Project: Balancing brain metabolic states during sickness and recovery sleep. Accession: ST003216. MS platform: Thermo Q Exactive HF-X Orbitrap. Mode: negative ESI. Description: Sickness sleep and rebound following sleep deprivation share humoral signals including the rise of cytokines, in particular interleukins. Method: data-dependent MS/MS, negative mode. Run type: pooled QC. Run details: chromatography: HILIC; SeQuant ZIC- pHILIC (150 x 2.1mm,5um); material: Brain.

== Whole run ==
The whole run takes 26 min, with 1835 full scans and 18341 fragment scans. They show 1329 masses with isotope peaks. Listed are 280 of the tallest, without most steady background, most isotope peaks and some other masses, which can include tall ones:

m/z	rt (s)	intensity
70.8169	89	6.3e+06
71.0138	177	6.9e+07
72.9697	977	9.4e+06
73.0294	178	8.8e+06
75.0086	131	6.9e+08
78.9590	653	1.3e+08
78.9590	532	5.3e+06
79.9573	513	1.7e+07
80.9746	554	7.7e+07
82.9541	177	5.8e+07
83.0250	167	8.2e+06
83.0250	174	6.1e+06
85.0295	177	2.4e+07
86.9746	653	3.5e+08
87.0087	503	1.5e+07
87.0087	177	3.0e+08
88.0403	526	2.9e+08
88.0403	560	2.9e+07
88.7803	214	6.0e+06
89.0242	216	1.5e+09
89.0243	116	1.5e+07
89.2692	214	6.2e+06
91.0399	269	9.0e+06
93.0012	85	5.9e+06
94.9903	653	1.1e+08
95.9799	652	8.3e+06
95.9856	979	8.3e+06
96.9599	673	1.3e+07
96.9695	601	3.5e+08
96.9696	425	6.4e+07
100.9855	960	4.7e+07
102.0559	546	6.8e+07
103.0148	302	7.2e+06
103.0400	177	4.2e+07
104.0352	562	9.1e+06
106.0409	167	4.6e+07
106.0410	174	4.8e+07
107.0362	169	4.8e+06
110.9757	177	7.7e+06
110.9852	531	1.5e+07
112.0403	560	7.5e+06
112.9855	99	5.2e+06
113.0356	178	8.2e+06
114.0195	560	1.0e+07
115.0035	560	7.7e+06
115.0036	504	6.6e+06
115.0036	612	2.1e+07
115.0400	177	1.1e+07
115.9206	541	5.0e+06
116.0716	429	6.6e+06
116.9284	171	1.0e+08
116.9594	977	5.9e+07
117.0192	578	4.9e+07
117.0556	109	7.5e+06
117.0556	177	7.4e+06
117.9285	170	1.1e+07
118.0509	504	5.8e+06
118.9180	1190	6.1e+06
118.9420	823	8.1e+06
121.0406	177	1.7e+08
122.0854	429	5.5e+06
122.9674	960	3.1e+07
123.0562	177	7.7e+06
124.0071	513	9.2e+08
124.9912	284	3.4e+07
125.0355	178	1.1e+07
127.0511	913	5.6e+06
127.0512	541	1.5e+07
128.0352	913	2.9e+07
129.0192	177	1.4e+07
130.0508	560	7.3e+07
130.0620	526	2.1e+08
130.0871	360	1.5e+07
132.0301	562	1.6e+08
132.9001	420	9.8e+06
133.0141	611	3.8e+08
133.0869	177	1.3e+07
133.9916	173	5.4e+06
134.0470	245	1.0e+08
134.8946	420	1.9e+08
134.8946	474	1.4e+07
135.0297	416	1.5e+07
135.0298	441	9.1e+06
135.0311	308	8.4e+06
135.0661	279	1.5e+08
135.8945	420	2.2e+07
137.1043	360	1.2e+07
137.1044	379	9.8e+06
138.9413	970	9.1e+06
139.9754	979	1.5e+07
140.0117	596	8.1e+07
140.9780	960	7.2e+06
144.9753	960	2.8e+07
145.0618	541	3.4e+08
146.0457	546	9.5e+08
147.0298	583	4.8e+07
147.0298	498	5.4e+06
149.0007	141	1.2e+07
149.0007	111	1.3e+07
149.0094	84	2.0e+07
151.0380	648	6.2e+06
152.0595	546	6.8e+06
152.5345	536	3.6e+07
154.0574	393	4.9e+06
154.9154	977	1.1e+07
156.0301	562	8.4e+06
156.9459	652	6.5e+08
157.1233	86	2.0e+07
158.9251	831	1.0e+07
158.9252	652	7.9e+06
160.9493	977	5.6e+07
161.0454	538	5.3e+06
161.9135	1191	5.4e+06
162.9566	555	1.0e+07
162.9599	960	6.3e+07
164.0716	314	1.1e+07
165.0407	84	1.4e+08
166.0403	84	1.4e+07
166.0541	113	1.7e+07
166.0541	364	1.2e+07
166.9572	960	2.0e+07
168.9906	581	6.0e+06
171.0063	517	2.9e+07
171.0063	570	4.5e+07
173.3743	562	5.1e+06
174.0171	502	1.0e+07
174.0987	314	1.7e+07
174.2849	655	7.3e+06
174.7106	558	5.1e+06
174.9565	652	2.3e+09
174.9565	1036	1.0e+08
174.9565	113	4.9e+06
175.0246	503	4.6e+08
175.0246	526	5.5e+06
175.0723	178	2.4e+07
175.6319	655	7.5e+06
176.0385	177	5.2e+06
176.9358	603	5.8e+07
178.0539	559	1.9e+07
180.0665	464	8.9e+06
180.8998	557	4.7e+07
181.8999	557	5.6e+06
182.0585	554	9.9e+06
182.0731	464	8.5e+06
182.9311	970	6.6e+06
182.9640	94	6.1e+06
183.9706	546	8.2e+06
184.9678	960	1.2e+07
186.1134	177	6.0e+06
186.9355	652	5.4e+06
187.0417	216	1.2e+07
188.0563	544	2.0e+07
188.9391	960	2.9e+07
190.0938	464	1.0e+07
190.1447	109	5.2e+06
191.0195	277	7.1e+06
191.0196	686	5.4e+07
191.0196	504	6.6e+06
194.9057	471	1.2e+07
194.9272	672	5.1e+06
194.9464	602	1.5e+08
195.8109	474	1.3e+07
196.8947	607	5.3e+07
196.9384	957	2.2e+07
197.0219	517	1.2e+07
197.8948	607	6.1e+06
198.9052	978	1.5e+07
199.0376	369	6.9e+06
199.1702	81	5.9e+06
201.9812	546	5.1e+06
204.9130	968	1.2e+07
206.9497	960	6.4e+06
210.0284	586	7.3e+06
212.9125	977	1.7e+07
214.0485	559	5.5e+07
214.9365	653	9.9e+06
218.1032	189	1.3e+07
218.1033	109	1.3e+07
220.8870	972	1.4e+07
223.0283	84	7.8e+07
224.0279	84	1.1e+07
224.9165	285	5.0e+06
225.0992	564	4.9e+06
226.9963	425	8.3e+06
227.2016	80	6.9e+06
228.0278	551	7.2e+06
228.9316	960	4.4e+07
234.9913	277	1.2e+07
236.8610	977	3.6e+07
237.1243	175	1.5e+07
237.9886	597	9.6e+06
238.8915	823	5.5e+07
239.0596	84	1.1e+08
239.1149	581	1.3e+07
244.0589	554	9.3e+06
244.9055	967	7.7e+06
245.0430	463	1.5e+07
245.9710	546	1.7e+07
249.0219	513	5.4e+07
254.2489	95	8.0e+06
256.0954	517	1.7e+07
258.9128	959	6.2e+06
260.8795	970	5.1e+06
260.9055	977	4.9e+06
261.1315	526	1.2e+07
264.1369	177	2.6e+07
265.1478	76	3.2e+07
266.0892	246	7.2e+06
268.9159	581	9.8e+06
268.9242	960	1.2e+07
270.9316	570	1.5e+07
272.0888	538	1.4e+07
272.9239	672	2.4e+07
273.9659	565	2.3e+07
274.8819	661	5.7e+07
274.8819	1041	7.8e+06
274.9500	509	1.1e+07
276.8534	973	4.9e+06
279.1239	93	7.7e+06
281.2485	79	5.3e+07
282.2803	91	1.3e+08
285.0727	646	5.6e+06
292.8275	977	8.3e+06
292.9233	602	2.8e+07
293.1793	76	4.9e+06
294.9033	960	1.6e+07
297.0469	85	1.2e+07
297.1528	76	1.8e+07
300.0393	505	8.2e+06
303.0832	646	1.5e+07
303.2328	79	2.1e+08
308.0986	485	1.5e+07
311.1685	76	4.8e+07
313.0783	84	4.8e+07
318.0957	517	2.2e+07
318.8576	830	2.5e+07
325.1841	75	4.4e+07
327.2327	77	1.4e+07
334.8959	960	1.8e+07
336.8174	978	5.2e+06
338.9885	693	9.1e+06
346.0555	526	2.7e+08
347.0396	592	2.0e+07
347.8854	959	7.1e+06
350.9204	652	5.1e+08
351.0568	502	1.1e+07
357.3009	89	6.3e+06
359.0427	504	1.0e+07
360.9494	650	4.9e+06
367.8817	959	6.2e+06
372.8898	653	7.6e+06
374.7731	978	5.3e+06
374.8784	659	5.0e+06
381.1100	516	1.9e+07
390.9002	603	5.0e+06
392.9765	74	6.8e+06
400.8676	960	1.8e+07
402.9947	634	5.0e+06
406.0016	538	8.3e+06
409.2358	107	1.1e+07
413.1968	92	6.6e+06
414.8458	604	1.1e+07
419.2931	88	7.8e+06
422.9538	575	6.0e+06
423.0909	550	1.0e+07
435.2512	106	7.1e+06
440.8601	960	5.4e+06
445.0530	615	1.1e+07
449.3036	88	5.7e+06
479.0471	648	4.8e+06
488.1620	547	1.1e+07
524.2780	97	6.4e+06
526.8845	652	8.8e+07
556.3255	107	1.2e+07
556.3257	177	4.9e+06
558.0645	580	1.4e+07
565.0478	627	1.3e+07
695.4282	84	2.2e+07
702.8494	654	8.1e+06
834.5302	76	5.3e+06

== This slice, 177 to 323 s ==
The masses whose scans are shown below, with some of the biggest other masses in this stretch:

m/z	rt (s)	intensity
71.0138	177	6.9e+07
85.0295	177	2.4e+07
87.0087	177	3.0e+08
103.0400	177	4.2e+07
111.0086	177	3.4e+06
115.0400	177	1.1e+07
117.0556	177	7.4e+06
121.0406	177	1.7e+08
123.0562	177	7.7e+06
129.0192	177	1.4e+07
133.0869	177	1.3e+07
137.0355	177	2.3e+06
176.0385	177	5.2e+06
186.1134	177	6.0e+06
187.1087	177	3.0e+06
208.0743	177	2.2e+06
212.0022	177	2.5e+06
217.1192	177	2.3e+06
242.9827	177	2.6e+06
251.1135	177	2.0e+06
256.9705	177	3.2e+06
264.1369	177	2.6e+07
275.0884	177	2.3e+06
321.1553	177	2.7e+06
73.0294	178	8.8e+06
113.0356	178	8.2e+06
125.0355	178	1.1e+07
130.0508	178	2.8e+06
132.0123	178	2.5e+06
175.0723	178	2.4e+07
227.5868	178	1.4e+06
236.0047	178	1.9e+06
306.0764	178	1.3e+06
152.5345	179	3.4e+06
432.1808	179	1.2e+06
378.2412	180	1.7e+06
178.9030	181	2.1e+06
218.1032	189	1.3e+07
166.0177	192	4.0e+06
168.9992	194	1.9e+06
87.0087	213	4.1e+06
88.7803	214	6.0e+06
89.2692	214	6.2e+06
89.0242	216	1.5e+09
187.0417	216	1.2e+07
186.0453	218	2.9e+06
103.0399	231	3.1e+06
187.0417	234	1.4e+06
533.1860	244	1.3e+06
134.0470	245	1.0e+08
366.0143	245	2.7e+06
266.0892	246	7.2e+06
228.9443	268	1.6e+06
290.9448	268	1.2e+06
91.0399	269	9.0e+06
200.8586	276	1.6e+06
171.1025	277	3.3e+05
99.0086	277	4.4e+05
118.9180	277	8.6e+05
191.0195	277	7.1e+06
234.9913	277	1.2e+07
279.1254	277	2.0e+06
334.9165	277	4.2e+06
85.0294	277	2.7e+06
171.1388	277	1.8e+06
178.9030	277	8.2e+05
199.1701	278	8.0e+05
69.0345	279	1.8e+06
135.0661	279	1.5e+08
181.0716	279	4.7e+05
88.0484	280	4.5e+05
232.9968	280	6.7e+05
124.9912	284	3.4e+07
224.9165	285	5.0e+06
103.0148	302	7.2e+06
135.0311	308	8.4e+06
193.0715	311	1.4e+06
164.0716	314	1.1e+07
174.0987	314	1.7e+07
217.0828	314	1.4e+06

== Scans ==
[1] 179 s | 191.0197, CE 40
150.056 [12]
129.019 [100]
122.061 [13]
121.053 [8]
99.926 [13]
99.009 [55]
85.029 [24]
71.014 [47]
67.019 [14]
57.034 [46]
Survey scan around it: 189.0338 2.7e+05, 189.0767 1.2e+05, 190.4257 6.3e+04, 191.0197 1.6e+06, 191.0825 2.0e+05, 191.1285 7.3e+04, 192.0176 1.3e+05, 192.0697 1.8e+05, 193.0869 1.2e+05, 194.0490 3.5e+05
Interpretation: Composition C6H7O7-; not identified further.
Peak formulas, by exact mass: m/z 129.019 C5H5O4- (loss of CH2O3); m/z 99.009 C4H3O3- (loss of C2H4O4); m/z 85.029 C4H5O2-; m/z 71.014 C3H3O2-; m/z 67.019 C4H3O-; m/z 57.034 C3H5O-

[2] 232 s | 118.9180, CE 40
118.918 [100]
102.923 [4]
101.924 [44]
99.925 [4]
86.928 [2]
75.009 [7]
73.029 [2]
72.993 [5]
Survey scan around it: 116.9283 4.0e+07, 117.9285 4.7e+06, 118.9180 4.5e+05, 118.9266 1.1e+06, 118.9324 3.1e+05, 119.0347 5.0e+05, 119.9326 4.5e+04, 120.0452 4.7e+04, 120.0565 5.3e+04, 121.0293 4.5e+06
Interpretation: Likely inorganic or metal-containing ion. The spectrum may be mixed.

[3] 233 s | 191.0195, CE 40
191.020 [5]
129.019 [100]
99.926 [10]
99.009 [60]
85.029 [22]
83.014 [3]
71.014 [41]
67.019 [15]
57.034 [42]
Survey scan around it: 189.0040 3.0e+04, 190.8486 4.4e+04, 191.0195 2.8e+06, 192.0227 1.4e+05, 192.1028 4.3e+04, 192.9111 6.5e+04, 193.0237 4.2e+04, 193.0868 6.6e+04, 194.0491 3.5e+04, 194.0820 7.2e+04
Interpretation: Composition C6H7O7-; not identified further.
Peak formulas, by exact mass: m/z 191.020 C6H7O7- (precursor); m/z 129.019 C5H5O4- (loss of CH2O3); m/z 99.009 C4H3O3- (loss of C2H4O4); m/z 85.029 C4H5O2-; m/z 71.014 C3H3O2-; m/z 67.019 C4H3O-; m/z 57.034 C3H5O-
Ranked candidates for C6H8O7 [M-H]-: Citric acid, O=C(O)CC(O)(CC(=O)O)C(=O)O: 43%; Isocitric acid, O=C(O)CC(C(=O)O)C(O)C(=O)O: 6%; Glucaro-1,4-lactone, O=C1OC(C(O)C(=O)O)C(O)C1O: 6%; something else: 45%

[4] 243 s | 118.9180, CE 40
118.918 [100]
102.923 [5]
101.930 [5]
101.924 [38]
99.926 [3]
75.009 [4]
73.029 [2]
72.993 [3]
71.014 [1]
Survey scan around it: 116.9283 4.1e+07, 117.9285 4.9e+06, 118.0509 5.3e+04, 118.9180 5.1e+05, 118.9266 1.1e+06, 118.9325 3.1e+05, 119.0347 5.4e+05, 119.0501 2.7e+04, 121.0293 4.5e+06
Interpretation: Likely inorganic or metal-containing ion. The spectrum may be mixed.

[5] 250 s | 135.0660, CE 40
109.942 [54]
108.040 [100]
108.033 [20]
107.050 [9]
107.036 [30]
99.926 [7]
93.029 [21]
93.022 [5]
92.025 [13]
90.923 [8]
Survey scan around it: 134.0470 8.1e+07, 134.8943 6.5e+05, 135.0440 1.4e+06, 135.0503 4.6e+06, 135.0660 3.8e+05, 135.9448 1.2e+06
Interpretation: Composition C5H11O4-; not identified further. A better scan would help confirm this. The spectrum may be mixed.

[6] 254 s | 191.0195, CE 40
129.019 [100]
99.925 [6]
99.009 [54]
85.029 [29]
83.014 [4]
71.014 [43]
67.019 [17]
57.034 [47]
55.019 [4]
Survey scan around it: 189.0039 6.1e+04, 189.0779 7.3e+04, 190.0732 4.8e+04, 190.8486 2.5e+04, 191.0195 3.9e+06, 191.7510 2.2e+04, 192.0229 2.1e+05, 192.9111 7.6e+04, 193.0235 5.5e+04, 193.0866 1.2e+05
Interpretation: Composition C6H7O7-; not identified further.
Peak formulas, by exact mass: m/z 129.019 C5H5O4- (loss of CH2O3); m/z 99.009 C4H3O3- (loss of C2H4O4); m/z 85.029 C4H5O2-; m/z 83.014 C4H3O2-; m/z 71.014 C3H3O2-; m/z 67.019 C4H3O-; m/z 57.034 C3H5O-; m/z 55.019 C3H3O-
Ranked candidates for C6H8O7 [M-H]-: Citric acid, O=C(O)CC(O)(CC(=O)O)C(=O)O: 43%; Isocitric acid, O=C(O)CC(C(=O)O)C(O)C(=O)O: 6%; Glucaro-1,4-lactone, O=C1OC(C(O)C(=O)O)C(O)C1O: 6%; something else: 45%

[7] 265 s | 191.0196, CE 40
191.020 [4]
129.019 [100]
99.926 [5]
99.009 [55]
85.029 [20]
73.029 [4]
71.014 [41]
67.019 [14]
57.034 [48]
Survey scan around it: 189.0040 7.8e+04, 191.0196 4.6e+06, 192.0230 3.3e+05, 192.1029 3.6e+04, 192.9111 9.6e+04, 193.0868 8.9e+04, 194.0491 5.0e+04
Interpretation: Composition C6H7O7-; not identified further.
Peak formulas, by exact mass: m/z 191.020 C6H7O7- (precursor); m/z 129.019 C5H5O4- (loss of CH2O3); m/z 99.009 C4H3O3- (loss of C2H4O4); m/z 85.029 C4H5O2-; m/z 71.014 C3H3O2-; m/z 67.019 C4H3O-; m/z 57.034 C3H5O-
Ranked candidates for C6H8O7 [M-H]-: Citric acid, O=C(O)CC(O)(CC(=O)O)C(=O)O: 43%; Isocitric acid, O=C(O)CC(C(=O)O)C(O)C(=O)O: 6%; Glucaro-1,4-lactone, O=C1OC(C(O)C(=O)O)C(O)C1O: 6%; something else: 45%

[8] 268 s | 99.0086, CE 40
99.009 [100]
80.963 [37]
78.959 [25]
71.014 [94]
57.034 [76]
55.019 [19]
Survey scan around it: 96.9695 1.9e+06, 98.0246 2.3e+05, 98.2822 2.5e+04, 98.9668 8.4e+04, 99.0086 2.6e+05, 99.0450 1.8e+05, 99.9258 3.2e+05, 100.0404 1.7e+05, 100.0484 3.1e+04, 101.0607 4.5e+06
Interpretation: Ion C4H3O3-, likely [M-H]- of C4H4O3; structure open. The spectrum may be mixed.

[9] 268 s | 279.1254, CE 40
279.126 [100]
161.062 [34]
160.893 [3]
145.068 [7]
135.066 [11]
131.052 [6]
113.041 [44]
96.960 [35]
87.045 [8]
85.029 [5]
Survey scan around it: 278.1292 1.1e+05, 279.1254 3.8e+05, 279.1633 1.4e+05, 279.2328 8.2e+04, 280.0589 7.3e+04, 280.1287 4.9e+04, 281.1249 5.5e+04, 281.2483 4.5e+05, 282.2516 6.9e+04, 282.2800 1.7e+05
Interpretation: Fragments with one fitting formula: 135.066 C5H11O4-, 87.045 C4H7O2-, 85.029 C4H5O2-.

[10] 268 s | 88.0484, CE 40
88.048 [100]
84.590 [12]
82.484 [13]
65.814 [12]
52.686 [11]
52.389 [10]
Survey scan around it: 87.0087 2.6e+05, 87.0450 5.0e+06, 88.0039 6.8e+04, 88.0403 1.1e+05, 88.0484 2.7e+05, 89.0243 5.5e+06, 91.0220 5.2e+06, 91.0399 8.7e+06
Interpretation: Best ion formula, uncertain: C4H7O2-. The selected precursor is its M+1 isotope peak.

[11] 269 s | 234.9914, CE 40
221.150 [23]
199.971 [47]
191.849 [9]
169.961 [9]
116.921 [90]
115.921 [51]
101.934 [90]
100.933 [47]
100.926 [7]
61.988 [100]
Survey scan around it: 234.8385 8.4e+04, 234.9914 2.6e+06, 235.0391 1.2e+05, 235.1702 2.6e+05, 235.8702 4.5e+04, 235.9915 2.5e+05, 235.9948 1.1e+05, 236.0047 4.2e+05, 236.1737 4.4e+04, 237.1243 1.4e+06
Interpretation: Likely inorganic or metal-containing ion.

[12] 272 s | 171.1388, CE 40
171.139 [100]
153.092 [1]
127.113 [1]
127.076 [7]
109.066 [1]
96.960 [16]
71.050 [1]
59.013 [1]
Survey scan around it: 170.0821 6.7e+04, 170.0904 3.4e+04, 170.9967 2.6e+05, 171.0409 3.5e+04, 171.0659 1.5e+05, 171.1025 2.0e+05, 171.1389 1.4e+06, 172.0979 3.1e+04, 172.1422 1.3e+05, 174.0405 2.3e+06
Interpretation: Ion C10H19O2-, likely [M-H]- of C10H20O2; structure open.

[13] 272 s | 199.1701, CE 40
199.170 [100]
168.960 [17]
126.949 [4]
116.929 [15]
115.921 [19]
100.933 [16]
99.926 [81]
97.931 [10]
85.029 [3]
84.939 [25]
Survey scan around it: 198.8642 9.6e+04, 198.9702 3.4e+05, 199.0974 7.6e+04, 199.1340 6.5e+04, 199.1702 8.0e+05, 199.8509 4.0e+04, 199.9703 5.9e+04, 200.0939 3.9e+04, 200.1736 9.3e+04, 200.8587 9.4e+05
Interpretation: Composition C12H23O2-; not identified further. Some main peaks are unassigned, so the spectrum may be mixed.

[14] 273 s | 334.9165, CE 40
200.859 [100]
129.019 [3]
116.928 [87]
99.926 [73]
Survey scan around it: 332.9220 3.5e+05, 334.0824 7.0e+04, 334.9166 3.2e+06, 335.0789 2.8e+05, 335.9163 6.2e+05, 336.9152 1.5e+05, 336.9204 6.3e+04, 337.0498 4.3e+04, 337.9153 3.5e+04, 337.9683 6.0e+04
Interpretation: Likely inorganic or metal-containing ion.

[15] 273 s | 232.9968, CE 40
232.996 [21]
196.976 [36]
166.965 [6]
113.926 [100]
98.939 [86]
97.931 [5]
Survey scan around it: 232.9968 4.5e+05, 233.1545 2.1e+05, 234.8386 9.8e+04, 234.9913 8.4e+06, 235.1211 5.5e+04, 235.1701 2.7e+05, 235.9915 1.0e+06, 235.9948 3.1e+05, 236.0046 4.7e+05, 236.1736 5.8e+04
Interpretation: Likely inorganic or metal-containing ion.

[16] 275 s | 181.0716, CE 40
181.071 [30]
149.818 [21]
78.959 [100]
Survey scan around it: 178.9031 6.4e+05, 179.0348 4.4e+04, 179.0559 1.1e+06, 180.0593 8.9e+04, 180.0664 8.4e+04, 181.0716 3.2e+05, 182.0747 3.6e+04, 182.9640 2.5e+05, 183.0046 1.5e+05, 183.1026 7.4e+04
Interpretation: Composition C6H13O6-; not identified further. Another ion of the same compound would help confirm this.

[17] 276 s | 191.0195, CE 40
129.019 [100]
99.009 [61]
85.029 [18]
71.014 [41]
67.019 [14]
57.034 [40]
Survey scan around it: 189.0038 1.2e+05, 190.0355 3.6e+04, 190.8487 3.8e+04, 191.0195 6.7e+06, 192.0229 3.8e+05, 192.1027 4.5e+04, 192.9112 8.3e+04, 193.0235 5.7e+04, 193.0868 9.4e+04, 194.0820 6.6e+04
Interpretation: Composition C6H7O7-; not identified further.
Peak formulas, by exact mass: m/z 129.019 C5H5O4- (loss of CH2O3); m/z 99.009 C4H3O3- (loss of C2H4O4); m/z 85.029 C4H5O2-; m/z 71.014 C3H3O2-; m/z 67.019 C4H3O-; m/z 57.034 C3H5O-
Ranked candidates for C6H8O7 [M-H]-: Citric acid, O=C(O)CC(O)(CC(=O)O)C(=O)O: 43%; Isocitric acid, O=C(O)CC(C(=O)O)C(O)C(=O)O: 6%; Glucaro-1,4-lactone, O=C1OC(C(O)C(=O)O)C(O)C1O: 6%; something else: 45%

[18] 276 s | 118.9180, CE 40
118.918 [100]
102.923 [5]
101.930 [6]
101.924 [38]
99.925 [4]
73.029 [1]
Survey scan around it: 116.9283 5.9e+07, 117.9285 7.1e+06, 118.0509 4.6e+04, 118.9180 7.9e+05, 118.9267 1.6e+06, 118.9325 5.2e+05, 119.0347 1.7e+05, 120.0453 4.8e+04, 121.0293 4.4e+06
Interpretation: Likely inorganic or metal-containing ion. The spectrum may be mixed.

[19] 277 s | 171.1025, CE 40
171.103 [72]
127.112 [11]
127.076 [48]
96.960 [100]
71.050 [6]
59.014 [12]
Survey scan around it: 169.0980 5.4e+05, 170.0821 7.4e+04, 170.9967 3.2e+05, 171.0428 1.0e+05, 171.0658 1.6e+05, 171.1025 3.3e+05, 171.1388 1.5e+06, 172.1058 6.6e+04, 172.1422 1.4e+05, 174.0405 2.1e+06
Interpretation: Best ion formula, uncertain: C9H15O3-. The spectrum may be mixed.

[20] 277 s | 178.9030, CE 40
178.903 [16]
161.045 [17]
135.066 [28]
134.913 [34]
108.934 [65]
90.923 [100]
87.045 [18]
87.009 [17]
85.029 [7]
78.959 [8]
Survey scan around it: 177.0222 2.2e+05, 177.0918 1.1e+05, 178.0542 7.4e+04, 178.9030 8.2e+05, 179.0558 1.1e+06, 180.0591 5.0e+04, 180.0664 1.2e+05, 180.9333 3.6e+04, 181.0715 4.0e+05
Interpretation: Neutral losses: CO2 to 134.913. The spectrum may be mixed.

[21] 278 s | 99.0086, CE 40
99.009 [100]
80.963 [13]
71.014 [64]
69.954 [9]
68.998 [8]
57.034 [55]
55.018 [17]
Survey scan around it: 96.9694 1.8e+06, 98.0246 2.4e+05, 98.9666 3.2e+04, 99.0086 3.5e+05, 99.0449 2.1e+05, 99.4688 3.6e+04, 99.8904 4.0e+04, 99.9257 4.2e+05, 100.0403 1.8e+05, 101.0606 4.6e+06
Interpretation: Ion C4H3O3-, likely [M-H]- of C4H4O3; structure open.
Peak formulas, by exact mass: m/z 99.009 C4H3O3- (precursor); m/z 71.014 C3H3O2- (loss of CO); m/z 68.998 C3HO2- (loss of CH2O); m/z 55.018 C3H3O- (loss of CO2)

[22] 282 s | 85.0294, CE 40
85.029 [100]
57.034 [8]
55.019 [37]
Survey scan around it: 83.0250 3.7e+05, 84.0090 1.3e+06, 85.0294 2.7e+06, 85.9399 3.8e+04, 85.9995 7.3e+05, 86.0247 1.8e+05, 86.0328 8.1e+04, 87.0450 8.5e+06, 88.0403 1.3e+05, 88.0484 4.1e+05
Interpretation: Ion C4H5O2-, likely [M-H]- of C4H6O2; structure open.
Peak formulas, by exact mass: m/z 85.029 C4H5O2- (precursor); m/z 57.034 C3H5O- (loss of CO); m/z 55.019 C3H3O- (loss of CH2O)
Ranked candidates for C4H6O2 [M-H]-: Methacrylic acid, C=C(C)C(=O)O: 12%; 1,4-Butynediol, OCC#CCO: 12%; Crotonic acid, CC=CC(=O)O: 12%; buta-2,3-diene-1,2-diol, C=C=C(O)CO: 7%; Cyclopropane carboxylic acid, O=C(O)C1CC1: 5%; something else: 52%

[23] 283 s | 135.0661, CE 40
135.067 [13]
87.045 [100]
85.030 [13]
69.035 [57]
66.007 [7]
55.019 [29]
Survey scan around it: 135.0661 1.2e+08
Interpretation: Composition C5H11O4-; not identified further. May be an in-source fragment.
Peak formulas, by exact mass: m/z 135.067 C5H11O4- (precursor); m/z 87.045 C4H7O2- (loss of CH4O2); m/z 85.030 C4H5O2-; m/z 69.035 C4H5O-; m/z 55.019 C3H3O-

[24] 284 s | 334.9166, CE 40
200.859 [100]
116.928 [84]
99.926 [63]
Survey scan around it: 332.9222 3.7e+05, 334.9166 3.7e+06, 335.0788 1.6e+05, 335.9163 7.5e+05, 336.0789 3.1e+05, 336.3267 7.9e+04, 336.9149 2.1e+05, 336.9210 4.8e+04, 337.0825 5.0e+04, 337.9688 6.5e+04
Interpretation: Likely inorganic or metal-containing ion.

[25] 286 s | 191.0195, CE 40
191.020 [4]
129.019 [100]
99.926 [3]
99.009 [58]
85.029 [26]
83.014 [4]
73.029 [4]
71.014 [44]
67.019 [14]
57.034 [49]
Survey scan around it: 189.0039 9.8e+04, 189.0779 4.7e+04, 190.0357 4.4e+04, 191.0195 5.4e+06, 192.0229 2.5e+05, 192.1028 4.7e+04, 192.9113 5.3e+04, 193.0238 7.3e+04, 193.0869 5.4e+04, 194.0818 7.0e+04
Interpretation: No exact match. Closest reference: Hydroxycitric acid lactone, O=C1CC(O)(C(=O)O)C(C(=O)O)O1 ([M-H]- 189.0041), shifted by +2.0157 (+H2). Ion C6H7O7-, neutral C6H8O7. Likely change: two more hydrogens (a reduced form). Treat the relationship as a lead only.
Peak formulas, by exact mass: m/z 191.020 C6H7O7- (precursor); m/z 129.019 C5H5O4- (loss of CH2O3); m/z 99.009 C4H3O3- (loss of C2H4O4); m/z 85.029 C4H5O2-; m/z 83.014 C4H3O2-; m/z 73.029 C3H5O2-; m/z 71.014 C3H3O2-; m/z 57.034 C3H5O-

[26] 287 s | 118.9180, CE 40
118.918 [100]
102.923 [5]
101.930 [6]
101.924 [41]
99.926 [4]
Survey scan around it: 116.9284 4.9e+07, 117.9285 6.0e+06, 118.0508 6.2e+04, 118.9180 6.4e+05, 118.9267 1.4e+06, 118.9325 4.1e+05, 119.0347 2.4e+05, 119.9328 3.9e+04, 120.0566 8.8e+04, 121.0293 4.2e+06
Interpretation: Likely inorganic or metal-containing ion. The spectrum may be mixed.

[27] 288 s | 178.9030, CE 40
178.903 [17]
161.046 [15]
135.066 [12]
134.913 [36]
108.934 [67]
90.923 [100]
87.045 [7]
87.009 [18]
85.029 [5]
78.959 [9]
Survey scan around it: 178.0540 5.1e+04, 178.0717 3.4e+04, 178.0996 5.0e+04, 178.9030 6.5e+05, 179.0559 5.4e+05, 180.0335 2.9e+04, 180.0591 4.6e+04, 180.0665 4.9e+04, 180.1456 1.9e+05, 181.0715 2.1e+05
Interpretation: Neutral losses: CO2 to 134.913.

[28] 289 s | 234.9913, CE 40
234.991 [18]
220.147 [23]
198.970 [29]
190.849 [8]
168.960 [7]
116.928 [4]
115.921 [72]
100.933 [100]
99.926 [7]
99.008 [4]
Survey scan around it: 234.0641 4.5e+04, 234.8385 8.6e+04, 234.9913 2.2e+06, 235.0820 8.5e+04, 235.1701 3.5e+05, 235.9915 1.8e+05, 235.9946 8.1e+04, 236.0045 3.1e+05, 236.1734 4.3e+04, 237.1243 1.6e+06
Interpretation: Likely metal adduct ion.

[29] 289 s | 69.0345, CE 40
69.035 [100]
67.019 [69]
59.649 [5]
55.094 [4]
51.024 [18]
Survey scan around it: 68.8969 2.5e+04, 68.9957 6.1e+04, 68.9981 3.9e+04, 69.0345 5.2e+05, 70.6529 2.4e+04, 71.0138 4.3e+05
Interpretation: Comes out with scan 23, whose fragments include this mass, so it may be a piece broken off in the ion source. Without that clue: Ion C4H5O-, likely [M-H]- of C4H6O; structure open.

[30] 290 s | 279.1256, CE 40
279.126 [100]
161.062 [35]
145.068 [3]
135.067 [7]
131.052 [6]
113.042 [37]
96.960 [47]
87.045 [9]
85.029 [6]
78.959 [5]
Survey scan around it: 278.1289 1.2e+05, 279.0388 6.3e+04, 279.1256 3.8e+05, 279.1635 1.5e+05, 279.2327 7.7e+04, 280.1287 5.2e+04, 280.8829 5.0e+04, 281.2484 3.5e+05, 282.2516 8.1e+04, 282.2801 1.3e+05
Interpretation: Fragments with one fitting formula: 87.045 C4H7O2-, 85.029 C4H5O2-.

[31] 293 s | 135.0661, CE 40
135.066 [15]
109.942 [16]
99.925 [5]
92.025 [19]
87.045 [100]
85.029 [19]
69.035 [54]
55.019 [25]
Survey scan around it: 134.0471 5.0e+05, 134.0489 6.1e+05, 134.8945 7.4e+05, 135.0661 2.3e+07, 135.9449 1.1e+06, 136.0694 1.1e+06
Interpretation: Composition C5H11O4-; not identified further.
Peak formulas, by exact mass: m/z 135.066 C5H11O4- (precursor); m/z 87.045 C4H7O2- (loss of CH4O2); m/z 85.029 C4H5O2-; m/z 69.035 C4H5O-; m/z 55.019 C3H3O-

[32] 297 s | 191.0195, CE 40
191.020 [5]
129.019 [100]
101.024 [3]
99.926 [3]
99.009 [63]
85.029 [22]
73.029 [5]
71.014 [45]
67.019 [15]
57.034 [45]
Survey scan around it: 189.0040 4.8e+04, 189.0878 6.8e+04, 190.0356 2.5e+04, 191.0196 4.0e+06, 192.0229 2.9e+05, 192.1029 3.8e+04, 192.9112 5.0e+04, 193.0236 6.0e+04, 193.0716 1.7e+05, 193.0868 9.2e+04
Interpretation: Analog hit: Hydroxycitric acid lactone | O=C1CC(O)(C(=O)O)C(C(=O)O)O1 | [M-H]- | delta +2.0157 | +H2. Ion C6H7O7-, neutral C6H8O7. Likely change: two more hydrogens (a reduced form). The link is tentative.
Peak formulas, by exact mass: m/z 191.020 C6H7O7- (precursor); m/z 129.019 C5H5O4- (loss of CH2O3); m/z 101.024 C4H5O3- (loss of C2H2O4); m/z 99.009 C4H3O3- (loss of C2H4O4); m/z 85.029 C4H5O2-; m/z 73.029 C3H5O2-; m/z 71.014 C3H3O2-; m/z 57.034 C3H5O-

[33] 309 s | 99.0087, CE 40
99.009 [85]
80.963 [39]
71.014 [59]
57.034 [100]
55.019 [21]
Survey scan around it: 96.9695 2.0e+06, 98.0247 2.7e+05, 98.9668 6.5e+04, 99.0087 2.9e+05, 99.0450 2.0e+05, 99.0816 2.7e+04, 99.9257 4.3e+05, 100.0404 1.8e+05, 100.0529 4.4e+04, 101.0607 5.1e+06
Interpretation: Ion C4H3O3-, likely [M-H]- of C4H4O3; structure open. The spectrum may be mixed.

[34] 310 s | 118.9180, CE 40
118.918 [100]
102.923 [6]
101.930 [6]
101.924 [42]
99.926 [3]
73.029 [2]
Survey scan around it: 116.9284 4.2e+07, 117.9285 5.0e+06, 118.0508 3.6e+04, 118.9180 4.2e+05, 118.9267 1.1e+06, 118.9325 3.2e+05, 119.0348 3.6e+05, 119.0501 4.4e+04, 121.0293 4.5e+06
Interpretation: Likely inorganic or metal-containing ion. The spectrum may be mixed.

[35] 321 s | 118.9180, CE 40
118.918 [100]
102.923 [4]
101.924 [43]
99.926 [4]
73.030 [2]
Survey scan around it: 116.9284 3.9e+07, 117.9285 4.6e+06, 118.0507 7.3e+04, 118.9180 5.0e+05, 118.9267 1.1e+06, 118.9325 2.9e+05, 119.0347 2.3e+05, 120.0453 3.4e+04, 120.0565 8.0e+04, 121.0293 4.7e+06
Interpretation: Likely inorganic or metal-containing ion. The spectrum may be mixed.

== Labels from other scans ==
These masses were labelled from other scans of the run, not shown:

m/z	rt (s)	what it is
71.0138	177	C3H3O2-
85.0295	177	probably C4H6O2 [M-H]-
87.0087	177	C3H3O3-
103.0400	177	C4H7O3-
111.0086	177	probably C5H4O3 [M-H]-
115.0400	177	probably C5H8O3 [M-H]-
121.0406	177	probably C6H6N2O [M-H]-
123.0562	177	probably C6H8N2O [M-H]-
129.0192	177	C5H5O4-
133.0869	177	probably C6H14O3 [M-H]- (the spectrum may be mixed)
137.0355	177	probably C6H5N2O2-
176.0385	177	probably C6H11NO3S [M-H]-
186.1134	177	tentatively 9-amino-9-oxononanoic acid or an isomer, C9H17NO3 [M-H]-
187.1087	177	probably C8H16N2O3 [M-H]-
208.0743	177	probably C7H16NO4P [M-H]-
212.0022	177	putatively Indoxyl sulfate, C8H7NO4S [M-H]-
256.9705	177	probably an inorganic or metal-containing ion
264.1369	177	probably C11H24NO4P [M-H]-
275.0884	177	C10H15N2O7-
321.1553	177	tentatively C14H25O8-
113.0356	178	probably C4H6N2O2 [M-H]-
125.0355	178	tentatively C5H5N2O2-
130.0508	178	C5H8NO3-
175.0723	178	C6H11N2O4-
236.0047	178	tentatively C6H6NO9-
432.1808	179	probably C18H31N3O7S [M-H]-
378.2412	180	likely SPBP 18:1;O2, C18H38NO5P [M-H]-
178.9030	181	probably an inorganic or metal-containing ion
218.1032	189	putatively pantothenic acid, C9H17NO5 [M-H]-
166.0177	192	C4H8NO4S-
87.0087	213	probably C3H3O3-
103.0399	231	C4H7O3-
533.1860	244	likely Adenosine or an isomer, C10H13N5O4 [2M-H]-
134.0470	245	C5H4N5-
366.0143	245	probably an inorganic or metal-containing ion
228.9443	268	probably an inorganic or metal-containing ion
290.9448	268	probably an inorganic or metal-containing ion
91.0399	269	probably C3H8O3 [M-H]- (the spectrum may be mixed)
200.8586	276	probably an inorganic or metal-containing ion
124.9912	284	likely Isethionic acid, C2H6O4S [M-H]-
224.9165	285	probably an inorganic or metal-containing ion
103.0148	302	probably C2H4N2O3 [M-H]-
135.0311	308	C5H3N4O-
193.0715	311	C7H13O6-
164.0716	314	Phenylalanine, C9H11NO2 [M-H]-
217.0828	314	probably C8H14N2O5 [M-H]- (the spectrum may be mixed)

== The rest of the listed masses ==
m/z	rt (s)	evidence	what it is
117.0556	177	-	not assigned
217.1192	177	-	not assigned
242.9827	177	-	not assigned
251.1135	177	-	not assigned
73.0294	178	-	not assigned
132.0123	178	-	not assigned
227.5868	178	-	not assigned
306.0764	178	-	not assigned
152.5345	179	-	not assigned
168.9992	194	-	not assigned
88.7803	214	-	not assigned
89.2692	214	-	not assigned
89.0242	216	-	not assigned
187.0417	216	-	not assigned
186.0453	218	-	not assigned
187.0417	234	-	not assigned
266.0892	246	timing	probably [M-H]- of the molecule that gives 533.1860 (likely Adenosine or an isomer)
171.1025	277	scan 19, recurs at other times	tentatively C9H15O3- (the spectrum may be mixed) (perhaps background, or a peak's tail)
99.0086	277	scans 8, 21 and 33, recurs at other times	probably C4H4O3 [M-H]- (the spectrum may be mixed) (perhaps background, or a peak's tail)
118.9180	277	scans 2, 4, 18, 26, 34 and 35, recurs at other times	probably an inorganic or metal-containing ion (perhaps background, or a peak's tail)
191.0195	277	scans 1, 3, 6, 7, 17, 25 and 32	probably C6H8O7 [M-H]-
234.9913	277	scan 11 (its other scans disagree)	probably an inorganic or metal-containing ion
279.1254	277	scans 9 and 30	not assigned
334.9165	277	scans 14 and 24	probably an inorganic or metal-containing ion
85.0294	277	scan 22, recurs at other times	probably C4H6O2 [M-H]- (perhaps background, or a peak's tail)
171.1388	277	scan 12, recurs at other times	probably C10H20O2 [M-H]- (perhaps background, or a peak's tail)
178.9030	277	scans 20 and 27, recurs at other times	not assigned (perhaps background, or a peak's tail)
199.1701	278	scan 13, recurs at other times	probably C12H23O2- (the spectrum may be mixed) (perhaps background, or a peak's tail)
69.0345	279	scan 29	probably C4H6O [M-H]-
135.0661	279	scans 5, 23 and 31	probably C5H11O4- (the spectrum may be mixed)
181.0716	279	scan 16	probably C6H13O6-
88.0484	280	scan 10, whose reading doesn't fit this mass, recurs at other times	not assigned (perhaps background, or a peak's tail)
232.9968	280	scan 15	probably an inorganic or metal-containing ion
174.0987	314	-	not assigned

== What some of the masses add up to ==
- At 244 s, 2 masses probably come from one molecule, likely Adenosine or an isomer (C10H13N5O4): 533.1860 [2M-H]- and 266.0892 [M-H]-.